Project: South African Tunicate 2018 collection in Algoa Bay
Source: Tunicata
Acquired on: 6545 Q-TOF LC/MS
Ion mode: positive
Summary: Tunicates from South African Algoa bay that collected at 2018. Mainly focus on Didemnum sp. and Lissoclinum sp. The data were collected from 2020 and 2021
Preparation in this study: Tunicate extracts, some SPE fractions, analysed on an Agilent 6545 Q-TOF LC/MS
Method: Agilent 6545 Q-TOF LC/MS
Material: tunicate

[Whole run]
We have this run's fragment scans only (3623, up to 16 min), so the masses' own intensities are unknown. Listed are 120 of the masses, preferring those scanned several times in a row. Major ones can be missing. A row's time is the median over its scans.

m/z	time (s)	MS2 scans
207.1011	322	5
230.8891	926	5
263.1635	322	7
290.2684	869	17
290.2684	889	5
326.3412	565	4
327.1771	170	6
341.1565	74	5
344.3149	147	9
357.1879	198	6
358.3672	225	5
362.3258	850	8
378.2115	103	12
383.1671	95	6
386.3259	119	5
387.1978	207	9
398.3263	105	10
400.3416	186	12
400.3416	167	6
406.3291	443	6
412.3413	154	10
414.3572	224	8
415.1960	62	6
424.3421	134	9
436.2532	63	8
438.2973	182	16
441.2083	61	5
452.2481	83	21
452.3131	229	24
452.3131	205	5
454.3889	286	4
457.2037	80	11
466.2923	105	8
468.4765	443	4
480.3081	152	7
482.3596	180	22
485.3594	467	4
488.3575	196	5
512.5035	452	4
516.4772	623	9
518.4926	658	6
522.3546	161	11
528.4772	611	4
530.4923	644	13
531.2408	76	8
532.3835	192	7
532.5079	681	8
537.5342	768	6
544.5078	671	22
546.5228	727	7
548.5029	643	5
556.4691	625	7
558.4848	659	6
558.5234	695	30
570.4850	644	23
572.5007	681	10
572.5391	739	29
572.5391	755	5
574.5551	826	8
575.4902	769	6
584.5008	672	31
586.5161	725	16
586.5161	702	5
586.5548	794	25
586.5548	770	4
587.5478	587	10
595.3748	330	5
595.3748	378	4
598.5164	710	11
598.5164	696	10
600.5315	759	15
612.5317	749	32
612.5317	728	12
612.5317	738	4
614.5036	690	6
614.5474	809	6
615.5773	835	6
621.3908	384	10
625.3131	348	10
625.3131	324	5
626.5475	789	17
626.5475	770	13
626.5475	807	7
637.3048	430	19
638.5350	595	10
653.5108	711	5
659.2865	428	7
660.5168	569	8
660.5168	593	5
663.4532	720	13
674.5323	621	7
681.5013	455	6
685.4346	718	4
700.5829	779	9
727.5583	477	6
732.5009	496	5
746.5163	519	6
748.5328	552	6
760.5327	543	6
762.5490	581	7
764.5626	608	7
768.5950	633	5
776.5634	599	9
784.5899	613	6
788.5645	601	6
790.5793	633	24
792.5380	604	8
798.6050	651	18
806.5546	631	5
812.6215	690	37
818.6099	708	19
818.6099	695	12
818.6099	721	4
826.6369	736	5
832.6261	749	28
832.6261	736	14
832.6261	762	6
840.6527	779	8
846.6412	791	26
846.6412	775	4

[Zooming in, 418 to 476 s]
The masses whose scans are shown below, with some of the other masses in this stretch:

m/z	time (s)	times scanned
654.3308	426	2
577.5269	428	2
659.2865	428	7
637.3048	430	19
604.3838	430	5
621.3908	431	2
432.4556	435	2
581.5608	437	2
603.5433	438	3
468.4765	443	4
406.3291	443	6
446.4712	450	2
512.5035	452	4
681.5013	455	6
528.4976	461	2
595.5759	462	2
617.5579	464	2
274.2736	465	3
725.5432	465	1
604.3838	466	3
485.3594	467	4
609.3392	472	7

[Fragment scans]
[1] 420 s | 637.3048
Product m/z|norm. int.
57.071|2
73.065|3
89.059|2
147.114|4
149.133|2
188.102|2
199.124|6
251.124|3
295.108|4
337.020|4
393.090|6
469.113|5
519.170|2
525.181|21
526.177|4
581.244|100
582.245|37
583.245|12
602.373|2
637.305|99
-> Ion formula probably C23H46N6NaO13+. This scan alone may not settle the call.

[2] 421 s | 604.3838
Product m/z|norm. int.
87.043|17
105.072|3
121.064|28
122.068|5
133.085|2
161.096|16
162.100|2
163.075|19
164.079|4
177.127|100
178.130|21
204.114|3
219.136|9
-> [M+NH4]+ of C34H50O8, probably Cc1cc(CCC(=O)OCCOCCOCCOC(=O)CCc2cc(C)c(O)c(C(C)(C)C)c2)cc(C(C)(C)C)c1O. Estimated probability 0.72. Likely class: Benzene and substituted derivatives.
Ranked candidates for C34H50O8 [M+NH4]+: Cc1cc(CCC(=O)OCCOCCOCCOC(=O)CCc2cc(C)c(O)c(C(C)(C)C)c2)cc(C(C)(C)C)c1O 0.72 | Cc1cc(CCC(=O)OCCOCCOCCOC(=O)CCc2cc(C)c(O)c(C(C)(C)C)c2)cc(CC(C)C)c1O 0.03 | not listed 0.25
Peaks: 87.043 C4H7O2+ | 121.064 C8H9O+ | 161.096 C11H13O+ | 163.075 C10H11O2+ | 177.127 C12H17O+ (*Cc1cc(C)c(O)c(C(C)(C)C)c1)

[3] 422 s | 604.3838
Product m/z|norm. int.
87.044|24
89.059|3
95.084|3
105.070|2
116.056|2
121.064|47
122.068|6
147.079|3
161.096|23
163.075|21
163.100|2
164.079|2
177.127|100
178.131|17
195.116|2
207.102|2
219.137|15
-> [M+NH4]+ of C34H50O8, probably Cc1cc(CCC(=O)OCCOCCOCCOC(=O)CCc2cc(C)c(O)c(C(C)(C)C)c2)cc(C(C)(C)C)c1O. Estimated probability 0.71. Likely class: Benzene and substituted derivatives.
Ranked candidates for C34H50O8 [M+NH4]+: Cc1cc(CCC(=O)OCCOCCOCCOC(=O)CCc2cc(C)c(O)c(C(C)(C)C)c2)cc(C(C)(C)C)c1O 0.71 | Cc1cc(CCC(=O)OCCOCCOCCOC(=O)CCc2cc(C)c(O)c(C(C)(C)C)c2)cc(CC(C)C)c1O 0.03 | not listed 0.26
Peaks: 87.044 C4H7O2+ | 121.064 C8H9O+ | 161.096 C11H13O+ | 163.075 C10H11O2+ | 177.127 C12H17O+ (*Cc1cc(C)c(O)c(C(C)(C)C)c1) | 219.137 C14H19O2+ (*C(=O)CCc1cc(C)c(O)c(C(C)(C)C)c1)

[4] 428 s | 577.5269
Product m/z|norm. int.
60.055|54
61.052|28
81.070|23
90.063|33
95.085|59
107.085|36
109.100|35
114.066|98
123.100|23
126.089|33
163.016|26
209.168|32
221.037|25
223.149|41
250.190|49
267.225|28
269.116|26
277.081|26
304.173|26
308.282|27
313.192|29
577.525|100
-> Ion formula probably C34H70N2NaO3+. Another ion of the same compound would help confirm this.

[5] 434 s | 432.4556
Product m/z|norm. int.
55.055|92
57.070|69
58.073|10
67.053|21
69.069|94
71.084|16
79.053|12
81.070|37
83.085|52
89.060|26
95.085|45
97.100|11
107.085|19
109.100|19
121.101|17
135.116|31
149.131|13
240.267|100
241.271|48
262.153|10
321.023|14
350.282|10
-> Candidate ion formulas, none certain: C30H58N+ 0.59. Assuming C30H58N+: assigned ions: 240.267 C16H34N+, 149.131 C11H17+, 135.116 C10H15+, 121.101 C9H13+, 107.085 C8H11+, 97.100 C7H13+, 95.085 C7H11+, 83.085 C6H11+, 81.070 C6H9+, 69.069 C5H9+, 67.053 C5H7+, 57.070 C4H9+, 55.055 C4H7+.

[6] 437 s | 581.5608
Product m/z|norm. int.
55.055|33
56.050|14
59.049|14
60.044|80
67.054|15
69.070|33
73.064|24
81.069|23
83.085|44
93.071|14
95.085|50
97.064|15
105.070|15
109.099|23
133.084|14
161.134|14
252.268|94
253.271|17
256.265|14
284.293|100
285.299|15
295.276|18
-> Tentatively the lipid Cer 36:2;O2 (C36H69NO3, [M+NH4]+). Estimated probability 0.57.
Peaks: 55.055 C4H7+ | 56.050 C3H6N+ | 59.049 C3H7O+ | 60.044 C2H6NO+ | 67.054 C5H7+ | 69.070 C5H9+ | 73.064 C4H9O+ | 81.069 C6H9+ | 83.085 C6H11+ | 93.071 C7H9+ | 95.085 C7H11+ | 97.064 C6H9O+ | 105.070 C8H9+ | 252.268 C17H34N+ | 284.293 C18H38NO+ | 295.276 C18H35N2O+

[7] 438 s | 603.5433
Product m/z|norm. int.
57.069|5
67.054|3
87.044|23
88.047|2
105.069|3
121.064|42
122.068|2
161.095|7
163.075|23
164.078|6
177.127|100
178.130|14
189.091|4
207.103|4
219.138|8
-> Ion formula probably C36H72N2NaO3+. Another ion of the same compound would help confirm this. Estimated probability 0.65.
Peaks: 57.069 C4H9+ | 87.044 C4H7O2+ | 121.064 C8H9O+ | 161.095 C11H13O+ | 163.075 C10H11O2+ | 177.127 C12H17O+ | 219.138 C14H19O2+

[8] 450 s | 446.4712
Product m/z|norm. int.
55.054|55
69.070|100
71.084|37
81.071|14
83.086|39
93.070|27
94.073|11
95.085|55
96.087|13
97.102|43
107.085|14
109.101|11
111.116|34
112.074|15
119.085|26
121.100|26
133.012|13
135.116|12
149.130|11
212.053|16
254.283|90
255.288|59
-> By mass alone: 119.085 C9H11+, 111.116 C8H15+, 109.101 C8H13+, 107.085 C8H11+, 97.102 C7H13+, 95.085 C7H11+, 93.070 C7H9+, 83.086 C6H11+, 69.070 C5H9+, 55.054 C4H7+.

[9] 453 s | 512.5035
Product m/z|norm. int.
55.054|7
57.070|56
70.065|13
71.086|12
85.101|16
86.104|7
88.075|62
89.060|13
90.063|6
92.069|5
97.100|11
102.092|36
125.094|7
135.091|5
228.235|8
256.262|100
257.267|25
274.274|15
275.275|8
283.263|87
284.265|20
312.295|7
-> Composition C32H66NO3+; not identified further. Estimated probability 0.99. Likely class: Fatty Acyls.
Peaks: 55.054 C4H7+ | 57.070 C4H9+ | 71.086 C5H11+ | 85.101 C6H13+ | 97.100 C7H13+ | 256.262 C16H34NO+ | 274.274 C16H36NO2+ | 275.275 C20H35+ | 283.263 C18H35O2+

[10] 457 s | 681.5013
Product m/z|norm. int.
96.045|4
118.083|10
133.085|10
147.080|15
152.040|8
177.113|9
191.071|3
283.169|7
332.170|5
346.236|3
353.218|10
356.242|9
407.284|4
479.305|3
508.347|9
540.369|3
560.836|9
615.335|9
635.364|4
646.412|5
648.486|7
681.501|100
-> By mass alone: 96.045 C5H6NO+.

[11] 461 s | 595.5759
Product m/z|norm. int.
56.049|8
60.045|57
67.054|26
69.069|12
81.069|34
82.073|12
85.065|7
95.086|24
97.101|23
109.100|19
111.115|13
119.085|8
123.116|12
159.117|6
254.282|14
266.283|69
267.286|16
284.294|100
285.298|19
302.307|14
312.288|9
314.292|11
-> Tentatively the lipid Cer 37:2;O2 (C37H71NO3, [M+NH4]+). Estimated probability 0.64.
Peaks: 56.049 C3H6N+ | 60.045 C2H6NO+ | 67.054 C5H7+ | 69.069 C5H9+ | 81.069 C6H9+ | 85.065 C5H9O+ | 95.086 C7H11+ | 97.101 C7H13+ | 119.085 C9H11+ | 123.116 C9H15+ | 159.117 C12H15+ | 266.283 C18H36N+ | 284.294 C18H38NO+ | 312.288 C19H38NO2+

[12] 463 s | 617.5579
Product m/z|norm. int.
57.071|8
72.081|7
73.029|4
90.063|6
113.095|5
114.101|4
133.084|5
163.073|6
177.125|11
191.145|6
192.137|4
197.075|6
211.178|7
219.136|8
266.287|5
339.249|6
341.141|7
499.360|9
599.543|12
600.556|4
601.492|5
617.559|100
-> Ion formula probably C37H74N2NaO3+. Another ion of the same compound would help confirm this.

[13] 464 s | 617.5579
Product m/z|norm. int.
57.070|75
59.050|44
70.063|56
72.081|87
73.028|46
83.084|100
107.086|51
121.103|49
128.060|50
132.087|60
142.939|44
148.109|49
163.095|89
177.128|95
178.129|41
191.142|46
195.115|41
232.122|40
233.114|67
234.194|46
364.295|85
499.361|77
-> Likely formula C37H74N2O3 ([M+Na]+, ion C37H74N2NaO3+). Estimated probability 0.81. Likely class: Sphingolipids. Another ion of the same compound would help confirm this.
Peaks: 57.070 C4H9+ | 59.050 C3H7O+ | 72.081 C4H10N+ | 73.028 C3H5O2+ | 83.084 C6H11+ | 107.086 C8H11+ | 148.109 C8H15NNa+

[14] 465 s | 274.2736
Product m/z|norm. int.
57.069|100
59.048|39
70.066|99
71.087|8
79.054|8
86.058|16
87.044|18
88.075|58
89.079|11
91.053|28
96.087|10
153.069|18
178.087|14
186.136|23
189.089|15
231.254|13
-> Likely formula C16H35NO2 ([M+H]+, ion C16H36NO2+). This scan alone may not settle the call. Estimated probability 0.85.
Ranked candidates: Lauryldiethanolamine, CCCCCCCCCCCCN(CCO)CCO as [M+H]+ 0.39 | Palmitic acid, CCCCCCCCCCCCCCCC(=O)O as [M+NH4]+ 0.09 | not listed 0.52
Peaks: 57.069 C4H9+ | 59.048 C3H7O+ | 70.066 C4H8N+ | 79.054 C6H7+ | 87.044 C4H7O2+ | 88.075 C4H10NO+

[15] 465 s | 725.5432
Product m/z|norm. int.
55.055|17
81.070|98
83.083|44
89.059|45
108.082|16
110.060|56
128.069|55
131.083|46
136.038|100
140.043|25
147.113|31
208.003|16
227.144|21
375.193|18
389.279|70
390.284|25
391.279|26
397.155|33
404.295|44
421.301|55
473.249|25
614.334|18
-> By mass alone: 89.059 C4H9O2+, 81.070 C6H9+, 55.055 C4H7+. Possible markers: 89.059 (polyethylene glycol unit).

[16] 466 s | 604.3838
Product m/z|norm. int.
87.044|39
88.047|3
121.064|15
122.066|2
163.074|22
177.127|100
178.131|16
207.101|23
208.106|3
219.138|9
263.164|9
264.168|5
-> [M+NH4]+ of C34H50O8, probably Cc1cc(CCC(=O)OCCOCCOCCOC(=O)CCc2cc(C)c(O)c(C(C)(C)C)c2)cc(C(C)(C)C)c1O. Estimated probability 0.84. Likely class: Benzene and substituted derivatives.
Ranked candidates for C34H50O8 [M+NH4]+: Cc1cc(CCC(=O)OCCOCCOCCOC(=O)CCc2cc(C)c(O)c(C(C)(C)C)c2)cc(C(C)(C)C)c1O 0.84 | not listed 0.16
Peaks: 87.044 C4H7O2+ | 121.064 C8H9O+ | 163.074 C10H11O2+ | 177.127 C12H17O+ (*Cc1cc(C)c(O)c(C(C)(C)C)c1) | 207.101 C12H15O3+ | 219.138 C14H19O2+ (*C(=O)CCc1cc(C)c(O)c(C(C)(C)C)c1) | 263.164 C16H23O3+ (*CCOC(=O)CCc1cc(C)c(O)c(C(C)(C)C)c1)

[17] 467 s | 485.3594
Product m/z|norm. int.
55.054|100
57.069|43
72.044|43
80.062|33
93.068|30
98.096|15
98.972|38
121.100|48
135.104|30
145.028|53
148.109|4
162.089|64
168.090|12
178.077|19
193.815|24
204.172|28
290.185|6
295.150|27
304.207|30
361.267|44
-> By mass alone: 121.100 C9H13+, 98.096 C6H12N+, 72.044 C3H6NO+, 57.069 C4H9+, 55.054 C4H7+.

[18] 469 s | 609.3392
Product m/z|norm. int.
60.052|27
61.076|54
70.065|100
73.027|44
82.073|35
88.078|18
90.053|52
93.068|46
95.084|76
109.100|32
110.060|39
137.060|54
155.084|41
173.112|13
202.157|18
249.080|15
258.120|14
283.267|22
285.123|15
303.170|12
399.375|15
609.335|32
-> By mass alone: 70.065 C4H8N+, 61.076 C2H9N2+. Possible markers: 70.065 (proline immonium).

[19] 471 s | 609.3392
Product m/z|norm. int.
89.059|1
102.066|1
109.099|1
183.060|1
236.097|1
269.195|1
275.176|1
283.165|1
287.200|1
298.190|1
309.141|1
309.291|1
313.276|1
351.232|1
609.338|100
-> Ion formula probably C34H50NaO8+. This scan alone may not settle the call.

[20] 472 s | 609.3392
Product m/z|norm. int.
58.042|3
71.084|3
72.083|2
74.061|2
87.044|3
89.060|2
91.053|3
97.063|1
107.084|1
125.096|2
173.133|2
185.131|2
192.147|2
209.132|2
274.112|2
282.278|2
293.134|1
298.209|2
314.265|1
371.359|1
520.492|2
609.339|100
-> Ion formula probably C34H50NaO8+.

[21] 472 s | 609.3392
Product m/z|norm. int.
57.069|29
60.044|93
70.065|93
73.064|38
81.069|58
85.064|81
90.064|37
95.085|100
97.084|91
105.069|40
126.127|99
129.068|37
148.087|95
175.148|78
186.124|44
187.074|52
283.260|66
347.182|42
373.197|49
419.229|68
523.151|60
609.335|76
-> By mass alone: 126.127 C8H16N+, 95.085 C7H11+, 70.065 C4H8N+, 60.044 C2H6NO+. Possible markers: 70.065 (proline immonium).

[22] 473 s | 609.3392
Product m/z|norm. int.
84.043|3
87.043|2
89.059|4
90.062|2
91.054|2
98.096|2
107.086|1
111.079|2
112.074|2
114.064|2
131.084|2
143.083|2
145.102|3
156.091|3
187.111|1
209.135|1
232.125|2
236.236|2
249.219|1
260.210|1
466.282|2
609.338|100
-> Ion formula probably C34H50NaO8+. This scan alone may not settle the call. Estimated probability 0.70.
Peaks: 91.054 C7H7+ | 107.086 C8H11+ | 111.079 C5H12NaO+ | 145.102 C11H13+ | 187.111 C13H15O+ | 232.125 C18H16+• | 249.219 C15H30NaO+ | 609.338 precursor

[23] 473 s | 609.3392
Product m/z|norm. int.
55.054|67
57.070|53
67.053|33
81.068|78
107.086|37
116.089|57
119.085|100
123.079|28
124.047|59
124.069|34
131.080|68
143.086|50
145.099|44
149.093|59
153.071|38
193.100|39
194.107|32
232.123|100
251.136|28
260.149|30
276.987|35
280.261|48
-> Ion formula probably C34H50NaO8+. Estimated probability 0.63.
Peaks: 55.054 C4H7+ | 57.070 C4H9+ | 107.086 C8H11+ | 119.085 C9H11+ | 123.079 C6H12NaO+ | 143.086 C11H11+ | 149.093 C8H14NaO+ | 193.100 C15H13+

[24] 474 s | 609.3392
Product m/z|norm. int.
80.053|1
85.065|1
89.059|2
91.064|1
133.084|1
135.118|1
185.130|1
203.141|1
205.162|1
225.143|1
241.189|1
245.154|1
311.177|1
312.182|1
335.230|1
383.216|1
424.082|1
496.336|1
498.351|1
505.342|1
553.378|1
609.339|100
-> Ion formula probably C34H50NaO8+. This scan alone may not settle the call.

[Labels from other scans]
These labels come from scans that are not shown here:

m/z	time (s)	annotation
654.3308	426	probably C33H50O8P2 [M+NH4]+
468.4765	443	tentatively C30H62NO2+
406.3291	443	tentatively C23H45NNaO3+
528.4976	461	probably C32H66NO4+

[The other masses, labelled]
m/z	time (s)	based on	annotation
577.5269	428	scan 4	tentatively C34H70N2NaO3+
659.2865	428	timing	probably [M+Na]+ of the molecule that gives 654.3308 (C33H50O8P2)
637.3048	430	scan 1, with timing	tentatively C23H46N6NaO13+, though it may just be [M+H]+ of the molecule that gives 654.3308 (C33H50O8P2)
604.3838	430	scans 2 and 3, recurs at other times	likely Cc1cc(CCC(=O)OCCOCCOCCOC(=O)CCc2cc(C)c(O)c(C(C)(C)C)c2)cc(C(C)(C)C)c1O, C34H50O8 [M+NH4]+, usually a lab contaminant (perhaps background, or a peak's tail)
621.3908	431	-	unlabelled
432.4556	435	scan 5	unlabelled
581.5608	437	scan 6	tentatively Cer 36:2;O2, C36H69NO3 [M+NH4]+
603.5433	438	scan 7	tentatively C36H72N2NaO3+
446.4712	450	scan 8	unlabelled
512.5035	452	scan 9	C32H66NO3+
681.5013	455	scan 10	unlabelled
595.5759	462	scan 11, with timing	tentatively Cer 37:2;O2, C37H71NO3 [M+NH4]+, though it may just be [M+H]+ of the molecule that gives 617.5579 (C37H74N2O3)
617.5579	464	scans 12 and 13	probably C37H74N2O3 [M+Na]+
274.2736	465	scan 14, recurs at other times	probably C16H35NO2 [M+H]+ (perhaps background, or a peak's tail)
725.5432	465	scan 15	unlabelled
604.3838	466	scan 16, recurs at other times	likely Cc1cc(CCC(=O)OCCOCCOCCOC(=O)CCc2cc(C)c(O)c(C(C)(C)C)c2)cc(C(C)(C)C)c1O, C34H50O8 [M+NH4]+, usually a lab contaminant (perhaps background, or a peak's tail)
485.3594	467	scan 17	unlabelled
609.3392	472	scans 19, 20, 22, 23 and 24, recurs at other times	tentatively C34H50NaO8+ (perhaps background, or a peak's tail)

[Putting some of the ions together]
- At 426 s, 2 masses probably come from one molecule, C33H50O8P2: 654.3308 [M+NH4]+ and 659.2865 [M+Na]+.